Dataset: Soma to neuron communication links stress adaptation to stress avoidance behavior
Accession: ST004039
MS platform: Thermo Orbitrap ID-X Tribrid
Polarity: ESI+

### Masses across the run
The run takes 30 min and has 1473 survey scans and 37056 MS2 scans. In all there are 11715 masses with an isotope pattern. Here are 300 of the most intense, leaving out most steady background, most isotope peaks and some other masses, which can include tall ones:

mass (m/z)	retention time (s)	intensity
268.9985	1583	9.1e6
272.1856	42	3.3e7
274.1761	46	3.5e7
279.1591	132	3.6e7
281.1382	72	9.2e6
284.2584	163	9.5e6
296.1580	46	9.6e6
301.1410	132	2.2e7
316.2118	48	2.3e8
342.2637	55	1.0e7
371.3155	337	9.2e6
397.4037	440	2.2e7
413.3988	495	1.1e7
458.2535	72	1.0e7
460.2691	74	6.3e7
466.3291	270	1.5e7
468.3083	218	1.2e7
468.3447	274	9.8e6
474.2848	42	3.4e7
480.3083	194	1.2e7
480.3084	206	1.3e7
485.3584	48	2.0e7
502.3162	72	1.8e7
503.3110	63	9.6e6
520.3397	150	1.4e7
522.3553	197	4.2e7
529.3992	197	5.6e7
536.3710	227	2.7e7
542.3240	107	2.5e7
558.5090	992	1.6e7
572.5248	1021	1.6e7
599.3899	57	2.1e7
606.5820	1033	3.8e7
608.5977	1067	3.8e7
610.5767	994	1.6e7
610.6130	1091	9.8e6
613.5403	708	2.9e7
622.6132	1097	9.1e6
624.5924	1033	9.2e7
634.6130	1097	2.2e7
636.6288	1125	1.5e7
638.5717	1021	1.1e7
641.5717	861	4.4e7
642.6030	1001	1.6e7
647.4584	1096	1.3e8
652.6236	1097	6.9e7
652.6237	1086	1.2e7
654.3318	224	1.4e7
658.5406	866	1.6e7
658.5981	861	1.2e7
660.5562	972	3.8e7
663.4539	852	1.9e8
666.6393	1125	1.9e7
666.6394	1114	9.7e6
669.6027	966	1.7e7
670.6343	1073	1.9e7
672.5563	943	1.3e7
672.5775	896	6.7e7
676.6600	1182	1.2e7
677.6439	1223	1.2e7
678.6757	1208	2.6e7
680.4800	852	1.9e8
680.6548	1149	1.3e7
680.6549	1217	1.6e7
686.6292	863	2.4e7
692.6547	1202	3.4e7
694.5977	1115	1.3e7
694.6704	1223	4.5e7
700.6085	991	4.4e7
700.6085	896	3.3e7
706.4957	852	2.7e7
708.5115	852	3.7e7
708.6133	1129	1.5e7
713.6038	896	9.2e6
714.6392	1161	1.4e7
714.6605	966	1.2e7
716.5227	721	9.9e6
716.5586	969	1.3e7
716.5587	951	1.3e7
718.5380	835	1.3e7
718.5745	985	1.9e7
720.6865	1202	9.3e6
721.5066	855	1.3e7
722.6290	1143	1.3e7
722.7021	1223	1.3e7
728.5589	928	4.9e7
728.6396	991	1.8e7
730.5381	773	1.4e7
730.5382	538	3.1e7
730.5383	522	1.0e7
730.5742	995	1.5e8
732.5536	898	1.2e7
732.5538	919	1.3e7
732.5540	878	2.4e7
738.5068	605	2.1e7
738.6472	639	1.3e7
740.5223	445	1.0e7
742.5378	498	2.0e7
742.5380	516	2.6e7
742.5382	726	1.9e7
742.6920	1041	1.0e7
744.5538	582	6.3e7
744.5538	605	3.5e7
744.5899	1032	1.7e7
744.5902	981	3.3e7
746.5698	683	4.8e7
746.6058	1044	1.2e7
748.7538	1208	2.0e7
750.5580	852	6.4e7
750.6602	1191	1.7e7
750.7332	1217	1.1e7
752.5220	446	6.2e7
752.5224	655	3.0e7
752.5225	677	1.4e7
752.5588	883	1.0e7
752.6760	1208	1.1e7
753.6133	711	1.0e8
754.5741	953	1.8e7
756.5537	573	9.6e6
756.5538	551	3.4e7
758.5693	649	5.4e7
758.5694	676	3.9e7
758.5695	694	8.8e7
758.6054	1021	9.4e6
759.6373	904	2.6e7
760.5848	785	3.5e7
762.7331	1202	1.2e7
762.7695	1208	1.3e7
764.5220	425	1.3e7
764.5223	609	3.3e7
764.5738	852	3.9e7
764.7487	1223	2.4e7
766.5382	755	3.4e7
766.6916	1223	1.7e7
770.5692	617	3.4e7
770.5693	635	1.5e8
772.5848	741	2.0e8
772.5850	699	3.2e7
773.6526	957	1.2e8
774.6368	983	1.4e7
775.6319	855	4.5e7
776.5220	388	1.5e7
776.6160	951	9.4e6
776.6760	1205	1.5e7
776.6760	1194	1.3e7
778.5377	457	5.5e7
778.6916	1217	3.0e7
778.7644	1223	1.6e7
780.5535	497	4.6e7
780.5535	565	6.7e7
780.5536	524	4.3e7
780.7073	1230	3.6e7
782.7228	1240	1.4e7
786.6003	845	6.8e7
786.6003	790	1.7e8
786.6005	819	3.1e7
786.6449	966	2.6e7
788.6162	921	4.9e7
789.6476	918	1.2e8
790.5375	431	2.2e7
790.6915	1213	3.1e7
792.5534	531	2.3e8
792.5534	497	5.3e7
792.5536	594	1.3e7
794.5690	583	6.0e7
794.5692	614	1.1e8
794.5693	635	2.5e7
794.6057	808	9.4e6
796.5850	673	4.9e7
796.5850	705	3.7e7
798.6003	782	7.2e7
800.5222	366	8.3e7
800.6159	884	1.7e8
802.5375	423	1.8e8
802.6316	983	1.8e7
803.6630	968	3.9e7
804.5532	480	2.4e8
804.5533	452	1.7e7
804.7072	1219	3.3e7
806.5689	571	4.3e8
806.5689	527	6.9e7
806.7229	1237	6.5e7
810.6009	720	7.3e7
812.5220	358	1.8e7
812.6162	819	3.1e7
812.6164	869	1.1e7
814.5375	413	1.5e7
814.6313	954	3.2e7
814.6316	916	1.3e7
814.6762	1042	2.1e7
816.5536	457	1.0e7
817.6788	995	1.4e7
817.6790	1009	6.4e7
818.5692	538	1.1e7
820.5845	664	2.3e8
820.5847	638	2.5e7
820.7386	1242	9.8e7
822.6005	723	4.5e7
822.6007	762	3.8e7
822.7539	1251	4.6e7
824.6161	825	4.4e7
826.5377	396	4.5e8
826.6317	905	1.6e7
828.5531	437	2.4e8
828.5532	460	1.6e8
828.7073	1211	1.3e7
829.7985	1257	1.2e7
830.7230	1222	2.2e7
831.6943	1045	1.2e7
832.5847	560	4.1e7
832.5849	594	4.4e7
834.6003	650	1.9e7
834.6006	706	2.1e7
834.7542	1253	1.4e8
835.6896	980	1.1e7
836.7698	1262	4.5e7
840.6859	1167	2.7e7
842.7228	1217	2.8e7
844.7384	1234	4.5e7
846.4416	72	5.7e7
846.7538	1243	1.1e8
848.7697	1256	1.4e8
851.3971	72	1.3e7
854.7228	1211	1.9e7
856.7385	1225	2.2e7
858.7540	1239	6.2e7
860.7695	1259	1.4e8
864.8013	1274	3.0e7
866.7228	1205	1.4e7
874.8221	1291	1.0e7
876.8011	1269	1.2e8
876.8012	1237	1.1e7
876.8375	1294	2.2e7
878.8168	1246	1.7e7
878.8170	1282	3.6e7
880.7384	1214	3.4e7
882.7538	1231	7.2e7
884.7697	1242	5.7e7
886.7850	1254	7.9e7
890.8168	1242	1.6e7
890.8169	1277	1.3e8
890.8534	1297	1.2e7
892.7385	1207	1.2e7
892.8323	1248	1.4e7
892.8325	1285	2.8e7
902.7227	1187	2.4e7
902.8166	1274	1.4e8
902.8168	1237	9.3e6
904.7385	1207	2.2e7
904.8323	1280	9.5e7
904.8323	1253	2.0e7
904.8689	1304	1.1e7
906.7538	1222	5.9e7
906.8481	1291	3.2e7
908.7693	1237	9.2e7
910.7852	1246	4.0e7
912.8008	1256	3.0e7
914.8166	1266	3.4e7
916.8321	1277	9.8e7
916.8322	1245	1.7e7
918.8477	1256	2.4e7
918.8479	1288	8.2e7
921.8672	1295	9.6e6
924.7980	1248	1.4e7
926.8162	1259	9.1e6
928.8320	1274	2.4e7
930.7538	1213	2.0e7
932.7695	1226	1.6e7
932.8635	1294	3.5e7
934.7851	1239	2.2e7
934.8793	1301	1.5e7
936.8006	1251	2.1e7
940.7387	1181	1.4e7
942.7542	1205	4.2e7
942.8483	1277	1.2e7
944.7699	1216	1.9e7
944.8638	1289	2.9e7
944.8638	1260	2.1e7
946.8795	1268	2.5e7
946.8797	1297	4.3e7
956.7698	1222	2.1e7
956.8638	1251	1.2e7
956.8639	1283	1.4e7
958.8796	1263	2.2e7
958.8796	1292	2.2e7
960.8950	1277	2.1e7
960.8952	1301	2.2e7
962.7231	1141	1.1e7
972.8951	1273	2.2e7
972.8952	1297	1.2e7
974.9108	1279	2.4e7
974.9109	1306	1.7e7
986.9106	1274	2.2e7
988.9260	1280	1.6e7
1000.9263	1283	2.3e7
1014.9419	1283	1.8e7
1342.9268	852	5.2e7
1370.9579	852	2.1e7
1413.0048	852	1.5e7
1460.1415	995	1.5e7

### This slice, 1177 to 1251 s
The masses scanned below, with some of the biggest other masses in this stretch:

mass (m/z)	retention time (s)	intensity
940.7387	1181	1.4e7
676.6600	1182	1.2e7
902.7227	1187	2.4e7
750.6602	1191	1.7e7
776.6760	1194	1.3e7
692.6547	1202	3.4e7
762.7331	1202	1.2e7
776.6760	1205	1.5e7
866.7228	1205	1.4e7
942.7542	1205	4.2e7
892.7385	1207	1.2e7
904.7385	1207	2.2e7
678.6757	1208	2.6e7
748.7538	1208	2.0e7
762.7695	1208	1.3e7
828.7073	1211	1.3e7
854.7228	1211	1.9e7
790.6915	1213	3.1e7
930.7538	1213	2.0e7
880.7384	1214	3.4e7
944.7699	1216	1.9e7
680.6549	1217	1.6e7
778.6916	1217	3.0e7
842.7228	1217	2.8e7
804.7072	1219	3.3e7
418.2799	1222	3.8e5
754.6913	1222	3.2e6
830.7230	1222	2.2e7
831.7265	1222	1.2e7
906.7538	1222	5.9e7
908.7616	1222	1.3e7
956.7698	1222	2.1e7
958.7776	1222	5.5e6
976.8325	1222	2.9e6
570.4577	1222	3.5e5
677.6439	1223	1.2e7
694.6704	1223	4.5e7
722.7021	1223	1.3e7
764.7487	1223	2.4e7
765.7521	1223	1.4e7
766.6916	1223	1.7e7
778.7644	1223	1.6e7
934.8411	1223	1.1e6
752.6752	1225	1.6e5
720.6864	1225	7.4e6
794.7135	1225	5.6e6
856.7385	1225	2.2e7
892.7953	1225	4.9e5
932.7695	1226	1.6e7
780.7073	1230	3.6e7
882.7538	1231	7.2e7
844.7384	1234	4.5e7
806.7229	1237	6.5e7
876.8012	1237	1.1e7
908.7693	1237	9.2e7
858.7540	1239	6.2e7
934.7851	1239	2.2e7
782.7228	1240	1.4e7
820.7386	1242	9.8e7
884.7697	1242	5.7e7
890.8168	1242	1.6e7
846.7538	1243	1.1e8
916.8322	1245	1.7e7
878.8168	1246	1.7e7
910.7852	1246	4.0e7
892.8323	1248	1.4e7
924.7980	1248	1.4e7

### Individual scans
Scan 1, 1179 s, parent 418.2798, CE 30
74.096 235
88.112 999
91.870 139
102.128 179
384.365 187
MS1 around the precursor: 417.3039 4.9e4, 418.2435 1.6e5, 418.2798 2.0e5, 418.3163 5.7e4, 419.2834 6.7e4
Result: Tentative composition C21H40NO7+. This scan alone may not settle the call. The spectrum may be mixed.
Fragment ions: 74.096 C4H12N+; 88.112 C5H14N+; 102.128 C6H16N+

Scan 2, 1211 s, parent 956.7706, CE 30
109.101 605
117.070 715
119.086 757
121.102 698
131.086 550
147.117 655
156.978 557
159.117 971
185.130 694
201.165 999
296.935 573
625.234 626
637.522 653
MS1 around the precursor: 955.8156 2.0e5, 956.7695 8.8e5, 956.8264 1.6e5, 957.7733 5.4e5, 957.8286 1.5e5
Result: The ion is C62H102NO6+.
Fragment ions: 109.101 C8H13+; 117.070 C9H9+; 119.086 C9H11+; 121.102 C9H13+; 131.086 C10H11+; 147.117 C11H15+; 159.117 C12H15+; 637.522 C45H67NO+•

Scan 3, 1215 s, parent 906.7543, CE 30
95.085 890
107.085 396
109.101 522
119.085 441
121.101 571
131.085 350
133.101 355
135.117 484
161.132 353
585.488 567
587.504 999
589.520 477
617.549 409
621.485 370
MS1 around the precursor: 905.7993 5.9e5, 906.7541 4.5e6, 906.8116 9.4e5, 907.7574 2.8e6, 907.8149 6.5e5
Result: Lipid: TG 55:8 (C58H96O6, [M+NH4]+).
Fragment ions: 95.085 C7H11+; 107.085 C8H11+; 109.101 C8H13+; 119.085 C9H11+; 121.101 C9H13+; 131.085 C10H11+; 133.101 C10H13+; 135.117 C10H15+; 161.132 C12H17+; 585.488 C38H65O4+; 587.504 C38H67O4+; 589.520 C38H69O4+; 617.549 C40H73O4+; 621.485 C41H65O4+

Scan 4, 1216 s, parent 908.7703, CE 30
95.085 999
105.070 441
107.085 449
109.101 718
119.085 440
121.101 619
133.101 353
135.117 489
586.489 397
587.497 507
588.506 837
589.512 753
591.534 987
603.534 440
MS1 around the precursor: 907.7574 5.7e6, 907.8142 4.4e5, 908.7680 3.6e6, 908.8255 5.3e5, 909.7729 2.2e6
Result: Ion C58H102NO6+, likely [M+NH4]+ of C58H98O6; structure open. Likely class: Glycerolipids.
Fragment ions: 95.085 C7H11+; 105.070 C8H9+; 107.085 C8H11+; 109.101 C8H13+; 119.085 C9H11+; 121.101 C9H13+; 133.101 C10H13+; 135.117 C10H15+; 591.534 C38H71O4+; 603.534 C39H71O4+

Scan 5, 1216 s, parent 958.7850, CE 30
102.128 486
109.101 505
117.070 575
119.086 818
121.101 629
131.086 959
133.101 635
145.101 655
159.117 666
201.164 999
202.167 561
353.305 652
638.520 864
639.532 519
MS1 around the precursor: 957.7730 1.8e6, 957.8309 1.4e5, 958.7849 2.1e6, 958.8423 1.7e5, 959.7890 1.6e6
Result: The ion is C62H104NO6+. Likely class: Glycerolipids.
Fragment ions: 109.101 C8H13+; 117.070 C9H9+; 119.086 C9H11+; 121.101 C9H13+; 131.086 C10H11+; 133.101 C10H13+; 145.101 C11H13+; 159.117 C12H15+; 201.164 C15H21+; 353.305 C22H41O3+

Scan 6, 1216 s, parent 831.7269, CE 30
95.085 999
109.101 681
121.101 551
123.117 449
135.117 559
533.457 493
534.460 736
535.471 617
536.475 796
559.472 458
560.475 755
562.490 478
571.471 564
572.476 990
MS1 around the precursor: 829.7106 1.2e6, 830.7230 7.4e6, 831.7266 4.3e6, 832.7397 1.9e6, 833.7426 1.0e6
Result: Tentative composition C52H96NO6+.

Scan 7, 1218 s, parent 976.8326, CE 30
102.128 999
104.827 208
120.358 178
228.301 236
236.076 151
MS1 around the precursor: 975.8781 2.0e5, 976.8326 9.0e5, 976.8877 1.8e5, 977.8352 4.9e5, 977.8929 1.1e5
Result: Tentative composition C63H110NO6+. This scan alone may not settle the call.

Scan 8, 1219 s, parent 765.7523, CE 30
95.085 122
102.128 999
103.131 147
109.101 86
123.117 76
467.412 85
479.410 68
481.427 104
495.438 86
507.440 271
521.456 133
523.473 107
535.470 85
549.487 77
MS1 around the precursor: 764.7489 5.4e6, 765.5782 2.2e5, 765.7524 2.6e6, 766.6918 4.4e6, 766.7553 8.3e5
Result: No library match. No confident formula. By mass alone: 123.117 C9H15+, 109.101 C8H13+, 102.128 C6H16N+, 95.085 C7H11+.

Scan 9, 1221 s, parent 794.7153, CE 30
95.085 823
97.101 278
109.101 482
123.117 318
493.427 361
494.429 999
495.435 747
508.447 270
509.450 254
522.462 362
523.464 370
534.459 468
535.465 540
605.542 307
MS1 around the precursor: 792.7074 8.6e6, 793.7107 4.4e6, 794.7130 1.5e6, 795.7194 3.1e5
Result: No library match. No confident formula. By mass alone: 109.101 C8H13+, 97.101 C7H13+, 95.085 C7H11+.

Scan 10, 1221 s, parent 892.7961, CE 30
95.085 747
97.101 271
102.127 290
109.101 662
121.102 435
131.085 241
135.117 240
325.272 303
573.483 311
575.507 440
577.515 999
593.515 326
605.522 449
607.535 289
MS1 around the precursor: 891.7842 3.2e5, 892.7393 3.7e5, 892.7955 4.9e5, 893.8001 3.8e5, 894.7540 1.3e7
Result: The ion is C55H106NO7+.
Fragment ions: 95.085 C7H11+; 97.101 C7H13+; 109.101 C8H13+; 121.102 C9H13+; 131.085 C10H11+; 135.117 C10H15+

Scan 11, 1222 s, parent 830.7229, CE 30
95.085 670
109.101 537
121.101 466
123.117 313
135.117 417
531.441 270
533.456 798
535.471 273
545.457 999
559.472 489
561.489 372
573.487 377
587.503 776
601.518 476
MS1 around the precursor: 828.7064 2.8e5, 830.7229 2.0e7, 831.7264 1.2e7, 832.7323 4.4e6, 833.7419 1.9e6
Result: [M+NH4]+ of TG 49:4, C52H92O6 (rule-based lipid annotation). Sum composition; the individual chains are not resolved.
Fragment ions: 95.085 C7H11+; 109.101 C8H13+; 121.101 C9H13+; 123.117 C9H15+; 135.117 C10H15+; 531.441 C34H59O4+; 533.456 C34H61O4+; 535.471 C34H63O4+; 545.457 C35H61O4+; 559.472 C36H63O4+; 573.487 C37H65O4+; 587.503 C38H67O4+; 601.518 C39H69O4+

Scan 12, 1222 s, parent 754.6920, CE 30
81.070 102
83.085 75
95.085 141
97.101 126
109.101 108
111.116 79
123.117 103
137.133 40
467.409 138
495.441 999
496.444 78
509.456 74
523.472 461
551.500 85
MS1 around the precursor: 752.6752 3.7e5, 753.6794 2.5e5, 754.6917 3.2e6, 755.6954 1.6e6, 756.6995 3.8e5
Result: [M+NH4]+ of TG 43:0, C46H88O6 (rule-based lipid annotation).
Fragment ions: 81.070 C6H9+; 83.085 C6H11+; 95.085 C7H11+; 97.101 C7H13+; 109.101 C8H13+; 111.116 C8H15+; 123.117 C9H15+; 137.133 C10H17+; 467.409 C29H55O4+; 495.441 C31H59O4+; 509.456 C32H61O4+; 523.472 C33H63O4+

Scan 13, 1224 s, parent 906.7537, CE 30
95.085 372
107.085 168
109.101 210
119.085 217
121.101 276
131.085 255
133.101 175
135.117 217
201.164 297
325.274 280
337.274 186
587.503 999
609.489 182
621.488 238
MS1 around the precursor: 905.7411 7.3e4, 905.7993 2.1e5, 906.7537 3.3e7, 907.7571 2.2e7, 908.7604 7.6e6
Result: Level 3: TG 55:8 | C58H96O6 | [M+NH4]+.
Fragment ions: 95.085 C7H11+; 107.085 C8H11+; 109.101 C8H13+; 119.085 C9H11+; 121.101 C9H13+; 131.085 C10H11+; 133.101 C10H13+; 135.117 C10H15+; 201.164 C15H21+; 325.274 C20H37O3+; 337.274 C21H37O3+; 587.503 C38H67O4+; 621.488 C41H65O4+

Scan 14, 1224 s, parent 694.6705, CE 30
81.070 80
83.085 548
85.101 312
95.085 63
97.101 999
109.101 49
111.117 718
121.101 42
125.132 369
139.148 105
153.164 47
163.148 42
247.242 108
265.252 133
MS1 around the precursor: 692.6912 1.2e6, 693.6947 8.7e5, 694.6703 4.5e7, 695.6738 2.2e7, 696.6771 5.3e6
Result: The ion is C44H88NO4+.
Fragment ions: 81.070 C6H9+; 83.085 C6H11+; 85.101 C6H13+; 95.085 C7H11+; 97.101 C7H13+; 109.101 C8H13+; 111.117 C8H15+; 121.101 C9H13+; 125.132 C9H17+; 139.148 C10H19+; 153.164 C11H21+; 163.148 C12H19+; 247.242 C18H31+; 265.252 C18H33O+

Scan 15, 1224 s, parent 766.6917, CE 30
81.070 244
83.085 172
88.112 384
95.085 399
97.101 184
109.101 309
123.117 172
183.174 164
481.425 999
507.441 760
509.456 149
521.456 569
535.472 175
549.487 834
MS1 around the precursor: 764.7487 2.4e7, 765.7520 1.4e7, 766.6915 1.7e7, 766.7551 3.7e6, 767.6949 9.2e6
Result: The ion is C47H92NO6+. Likely class: Glycerolipids.
Fragment ions: 81.070 C6H9+; 83.085 C6H11+; 95.085 C7H11+; 97.101 C7H13+; 109.101 C8H13+; 123.117 C9H15+; 183.174 C12H23O+; 481.425 C30H57O4+; 507.441 C32H59O4+; 509.456 C32H61O4+; 521.456 C33H61O4+; 535.472 C34H63O4+; 549.487 C35H65O4+

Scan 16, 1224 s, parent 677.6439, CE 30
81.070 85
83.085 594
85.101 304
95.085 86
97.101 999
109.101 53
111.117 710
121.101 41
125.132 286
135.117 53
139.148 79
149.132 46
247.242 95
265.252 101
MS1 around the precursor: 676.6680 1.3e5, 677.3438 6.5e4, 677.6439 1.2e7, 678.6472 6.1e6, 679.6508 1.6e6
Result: Tentative composition C44H85O4+.
Fragment ions: 81.070 C6H9+; 83.085 C6H11+; 85.101 C6H13+; 95.085 C7H11+; 97.101 C7H13+; 109.101 C8H13+; 111.117 C8H15+; 121.101 C9H13+; 125.132 C9H17+; 135.117 C10H15+; 139.148 C10H19+; 149.132 C11H17+; 247.242 C18H31+; 265.252 C18H33O+

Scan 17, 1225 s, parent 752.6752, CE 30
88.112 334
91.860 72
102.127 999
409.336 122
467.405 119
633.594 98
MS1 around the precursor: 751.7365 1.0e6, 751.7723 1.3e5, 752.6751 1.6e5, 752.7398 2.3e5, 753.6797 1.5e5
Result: Tentative composition C46H90NO6+. Likely class: Glycerolipids. The spectrum may be mixed.

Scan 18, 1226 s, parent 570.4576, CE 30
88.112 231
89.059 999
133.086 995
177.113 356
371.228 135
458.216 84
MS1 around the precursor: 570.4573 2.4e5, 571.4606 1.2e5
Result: The ion is C29H64NO9+. Likely class: Organooxygen compounds.
Fragment ions: 89.059 C4H9O2+; 133.086 C6H13O3+; 177.113 C8H17O4+; 371.228 C16H35O9+

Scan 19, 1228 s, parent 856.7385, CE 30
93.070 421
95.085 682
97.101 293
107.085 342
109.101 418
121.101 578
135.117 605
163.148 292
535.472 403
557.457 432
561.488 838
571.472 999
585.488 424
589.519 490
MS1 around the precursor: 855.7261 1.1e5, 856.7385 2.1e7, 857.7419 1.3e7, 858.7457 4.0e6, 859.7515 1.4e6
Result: [M+NH4]+ of TG 51:5, C54H94O6 (rule-based lipid annotation). Only the total of carbons and double bonds is known.
Fragment ions: 93.070 C7H9+; 95.085 C7H11+; 97.101 C7H13+; 107.085 C8H11+; 109.101 C8H13+; 121.101 C9H13+; 135.117 C10H15+; 163.148 C12H19+; 535.472 C34H63O4+; 557.457 C36H61O4+; 561.488 C36H65O4+; 571.472 C37H63O4+; 585.488 C38H65O4+; 589.519 C38H69O4+

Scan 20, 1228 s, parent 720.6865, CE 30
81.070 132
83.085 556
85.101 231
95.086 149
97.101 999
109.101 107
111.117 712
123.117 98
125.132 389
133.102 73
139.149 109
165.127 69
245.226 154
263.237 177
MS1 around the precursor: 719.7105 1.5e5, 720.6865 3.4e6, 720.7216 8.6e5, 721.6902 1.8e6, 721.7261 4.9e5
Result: The ion is C46H90NO4+.
Fragment ions: 81.070 C6H9+; 83.085 C6H11+; 85.101 C6H13+; 95.086 C7H11+; 97.101 C7H13+; 109.101 C8H13+; 111.117 C8H15+; 123.117 C9H15+; 125.132 C9H17+; 139.149 C10H19+; 165.127 C11H17O+; 245.226 C18H29+; 263.237 C18H31O+

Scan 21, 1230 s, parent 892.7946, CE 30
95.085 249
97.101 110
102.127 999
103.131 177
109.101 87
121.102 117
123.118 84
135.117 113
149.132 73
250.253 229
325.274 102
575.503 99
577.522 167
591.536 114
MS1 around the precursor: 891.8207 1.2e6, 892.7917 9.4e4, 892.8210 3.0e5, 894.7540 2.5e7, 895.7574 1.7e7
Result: Tentative composition C55H106NO7+. This scan alone may not settle the call. The spectrum may be mixed.
Fragment ions: 95.085 C7H11+; 97.101 C7H13+; 109.101 C8H13+; 121.102 C9H13+; 123.118 C9H15+; 135.117 C10H15+; 149.132 C11H17+; 250.253 C17H32N+; 575.503 C37H67O4+

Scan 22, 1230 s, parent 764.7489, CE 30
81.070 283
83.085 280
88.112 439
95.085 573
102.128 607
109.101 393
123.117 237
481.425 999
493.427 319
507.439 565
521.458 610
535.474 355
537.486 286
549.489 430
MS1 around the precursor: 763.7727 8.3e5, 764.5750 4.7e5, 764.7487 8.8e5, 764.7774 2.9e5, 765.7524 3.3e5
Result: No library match. No confident formula. By mass alone: 123.117 C9H15+, 109.101 C8H13+, 102.128 C6H16N+, 95.085 C7H11+, 88.112 C5H14N+, 83.085 C6H11+, 81.070 C6H9+.

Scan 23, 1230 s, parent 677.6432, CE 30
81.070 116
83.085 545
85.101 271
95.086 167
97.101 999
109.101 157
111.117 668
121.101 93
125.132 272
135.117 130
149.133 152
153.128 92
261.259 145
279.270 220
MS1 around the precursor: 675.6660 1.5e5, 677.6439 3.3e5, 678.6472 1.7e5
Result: Tentative composition C44H85O4+.
Fragment ions: 81.070 C6H9+; 83.085 C6H11+; 85.101 C6H13+; 95.086 C7H11+; 97.101 C7H13+; 109.101 C8H13+; 111.117 C8H15+; 121.101 C9H13+; 125.132 C9H17+; 135.117 C10H15+; 149.133 C11H17+

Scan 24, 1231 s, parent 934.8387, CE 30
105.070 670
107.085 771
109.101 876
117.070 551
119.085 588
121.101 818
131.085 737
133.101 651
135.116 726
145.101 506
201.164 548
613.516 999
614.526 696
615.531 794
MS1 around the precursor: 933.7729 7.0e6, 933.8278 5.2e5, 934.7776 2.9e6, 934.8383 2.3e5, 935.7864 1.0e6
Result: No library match. No confident formula. By mass alone: 145.101 C11H13+, 135.116 C10H15+, 133.101 C10H13+, 131.085 C10H11+, 121.101 C9H13+, 119.085 C9H11+, 117.070 C9H9+, 109.101 C8H13+, 107.085 C8H11+, 105.070 C8H9+. The spectrum may be mixed.

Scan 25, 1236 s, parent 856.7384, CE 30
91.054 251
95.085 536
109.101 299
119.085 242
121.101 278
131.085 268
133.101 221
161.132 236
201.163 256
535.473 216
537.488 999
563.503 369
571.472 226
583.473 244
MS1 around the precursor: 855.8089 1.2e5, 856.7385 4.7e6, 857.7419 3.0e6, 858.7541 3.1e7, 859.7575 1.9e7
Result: The ion is C54H98NO6+. Likely class: Glycerolipids.
Fragment ions: 91.054 C7H7+; 95.085 C7H11+; 109.101 C8H13+; 119.085 C9H11+; 121.101 C9H13+; 131.085 C10H11+; 133.101 C10H13+; 161.132 C12H17+; 201.163 C15H21+; 535.473 C37H61NO+•; 537.488 C34H65O4+; 563.503 C36H67O4+; 571.472 C37H63O4+; 583.473 C38H63O4+

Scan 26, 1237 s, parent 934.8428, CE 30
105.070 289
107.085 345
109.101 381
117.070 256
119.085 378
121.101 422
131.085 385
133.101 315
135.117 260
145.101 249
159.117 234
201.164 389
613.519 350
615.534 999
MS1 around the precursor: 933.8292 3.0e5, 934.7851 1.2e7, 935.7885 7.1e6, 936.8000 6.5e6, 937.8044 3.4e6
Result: Tentative composition C58H112NO7+. This ion alone may not settle the call. The spectrum may be mixed.
Fragment ions: 105.070 C8H9+; 107.085 C8H11+; 109.101 C8H13+; 117.070 C9H9+; 119.085 C9H11+; 121.101 C9H13+; 131.085 C10H11+; 133.101 C10H13+; 135.117 C10H15+; 145.101 C11H13+; 159.117 C12H15+; 201.164 C15H21+

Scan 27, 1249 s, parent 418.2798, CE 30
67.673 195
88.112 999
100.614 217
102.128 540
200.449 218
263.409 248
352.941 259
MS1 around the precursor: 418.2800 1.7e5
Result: Tentative composition C21H40NO7+. This scan alone may not settle the call.
Fragment ions: 88.112 C5H14N+; 102.128 C6H16N+

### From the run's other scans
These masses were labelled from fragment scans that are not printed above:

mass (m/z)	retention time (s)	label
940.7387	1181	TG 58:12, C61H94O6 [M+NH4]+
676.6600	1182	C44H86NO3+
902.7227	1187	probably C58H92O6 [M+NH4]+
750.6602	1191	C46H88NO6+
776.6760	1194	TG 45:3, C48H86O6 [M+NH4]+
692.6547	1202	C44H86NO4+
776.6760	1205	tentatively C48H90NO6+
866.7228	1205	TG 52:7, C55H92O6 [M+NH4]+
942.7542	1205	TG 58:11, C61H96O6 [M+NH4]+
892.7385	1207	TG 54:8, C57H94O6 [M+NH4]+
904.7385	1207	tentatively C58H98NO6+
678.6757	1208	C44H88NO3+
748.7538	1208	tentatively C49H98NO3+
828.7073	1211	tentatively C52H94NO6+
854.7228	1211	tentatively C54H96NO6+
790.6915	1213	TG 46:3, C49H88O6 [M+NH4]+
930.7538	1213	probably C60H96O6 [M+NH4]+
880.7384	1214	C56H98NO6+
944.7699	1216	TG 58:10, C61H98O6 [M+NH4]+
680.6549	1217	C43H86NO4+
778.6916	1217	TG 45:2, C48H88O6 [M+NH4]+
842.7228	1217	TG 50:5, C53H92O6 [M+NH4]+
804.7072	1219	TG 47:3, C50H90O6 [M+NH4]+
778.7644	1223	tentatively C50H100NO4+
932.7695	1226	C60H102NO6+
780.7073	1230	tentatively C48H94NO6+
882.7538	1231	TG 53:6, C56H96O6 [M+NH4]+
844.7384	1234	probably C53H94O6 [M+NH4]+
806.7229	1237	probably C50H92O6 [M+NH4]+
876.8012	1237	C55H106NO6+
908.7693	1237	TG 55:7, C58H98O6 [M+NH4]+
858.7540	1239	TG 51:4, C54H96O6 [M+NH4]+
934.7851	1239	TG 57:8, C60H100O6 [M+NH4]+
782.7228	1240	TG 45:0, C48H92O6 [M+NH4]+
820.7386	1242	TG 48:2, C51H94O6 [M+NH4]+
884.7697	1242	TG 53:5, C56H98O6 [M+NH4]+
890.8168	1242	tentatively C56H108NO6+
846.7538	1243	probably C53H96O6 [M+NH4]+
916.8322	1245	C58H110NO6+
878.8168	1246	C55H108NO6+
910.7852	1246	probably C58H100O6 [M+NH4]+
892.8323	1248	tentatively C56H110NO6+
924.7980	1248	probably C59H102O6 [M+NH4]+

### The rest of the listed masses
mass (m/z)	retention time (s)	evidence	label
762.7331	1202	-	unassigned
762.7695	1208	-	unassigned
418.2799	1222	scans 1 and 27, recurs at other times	tentatively C21H40NO7+ (the spectrum may be mixed) (perhaps background, or a peak's tail)
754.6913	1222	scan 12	TG 43:0, C46H88O6 [M+NH4]+
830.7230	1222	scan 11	TG 49:4, C52H92O6 [M+NH4]+
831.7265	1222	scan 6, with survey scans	probably an isotope peak of 830.7230
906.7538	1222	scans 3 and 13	TG 55:8, C58H96O6 [M+NH4]+
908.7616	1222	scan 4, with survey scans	probably an isotope peak of 906.7538, and not the ion that its scan alone suggests
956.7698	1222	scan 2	C62H102NO6+
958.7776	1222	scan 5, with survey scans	probably an isotope peak of 956.7698, and not the ion that its scan alone suggests
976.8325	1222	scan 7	tentatively C63H110NO6+
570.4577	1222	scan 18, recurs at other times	C29H64NO9+ (perhaps background, or a peak's tail)
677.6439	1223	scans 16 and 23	tentatively C44H85O4+
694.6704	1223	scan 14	C44H88NO4+
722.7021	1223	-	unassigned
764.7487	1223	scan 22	unassigned
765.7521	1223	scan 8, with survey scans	probably an isotope peak of 764.7487
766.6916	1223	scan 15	C47H92NO6+
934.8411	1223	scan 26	tentatively C58H112NO7+ (the spectrum may be mixed)
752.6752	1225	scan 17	tentatively C46H90NO6+ (the spectrum may be mixed)
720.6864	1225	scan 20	C46H90NO4+
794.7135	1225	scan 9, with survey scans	probably an isotope peak of 792.7072
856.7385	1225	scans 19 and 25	TG 51:5, C54H94O6 [M+NH4]+
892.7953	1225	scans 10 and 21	C55H106NO7+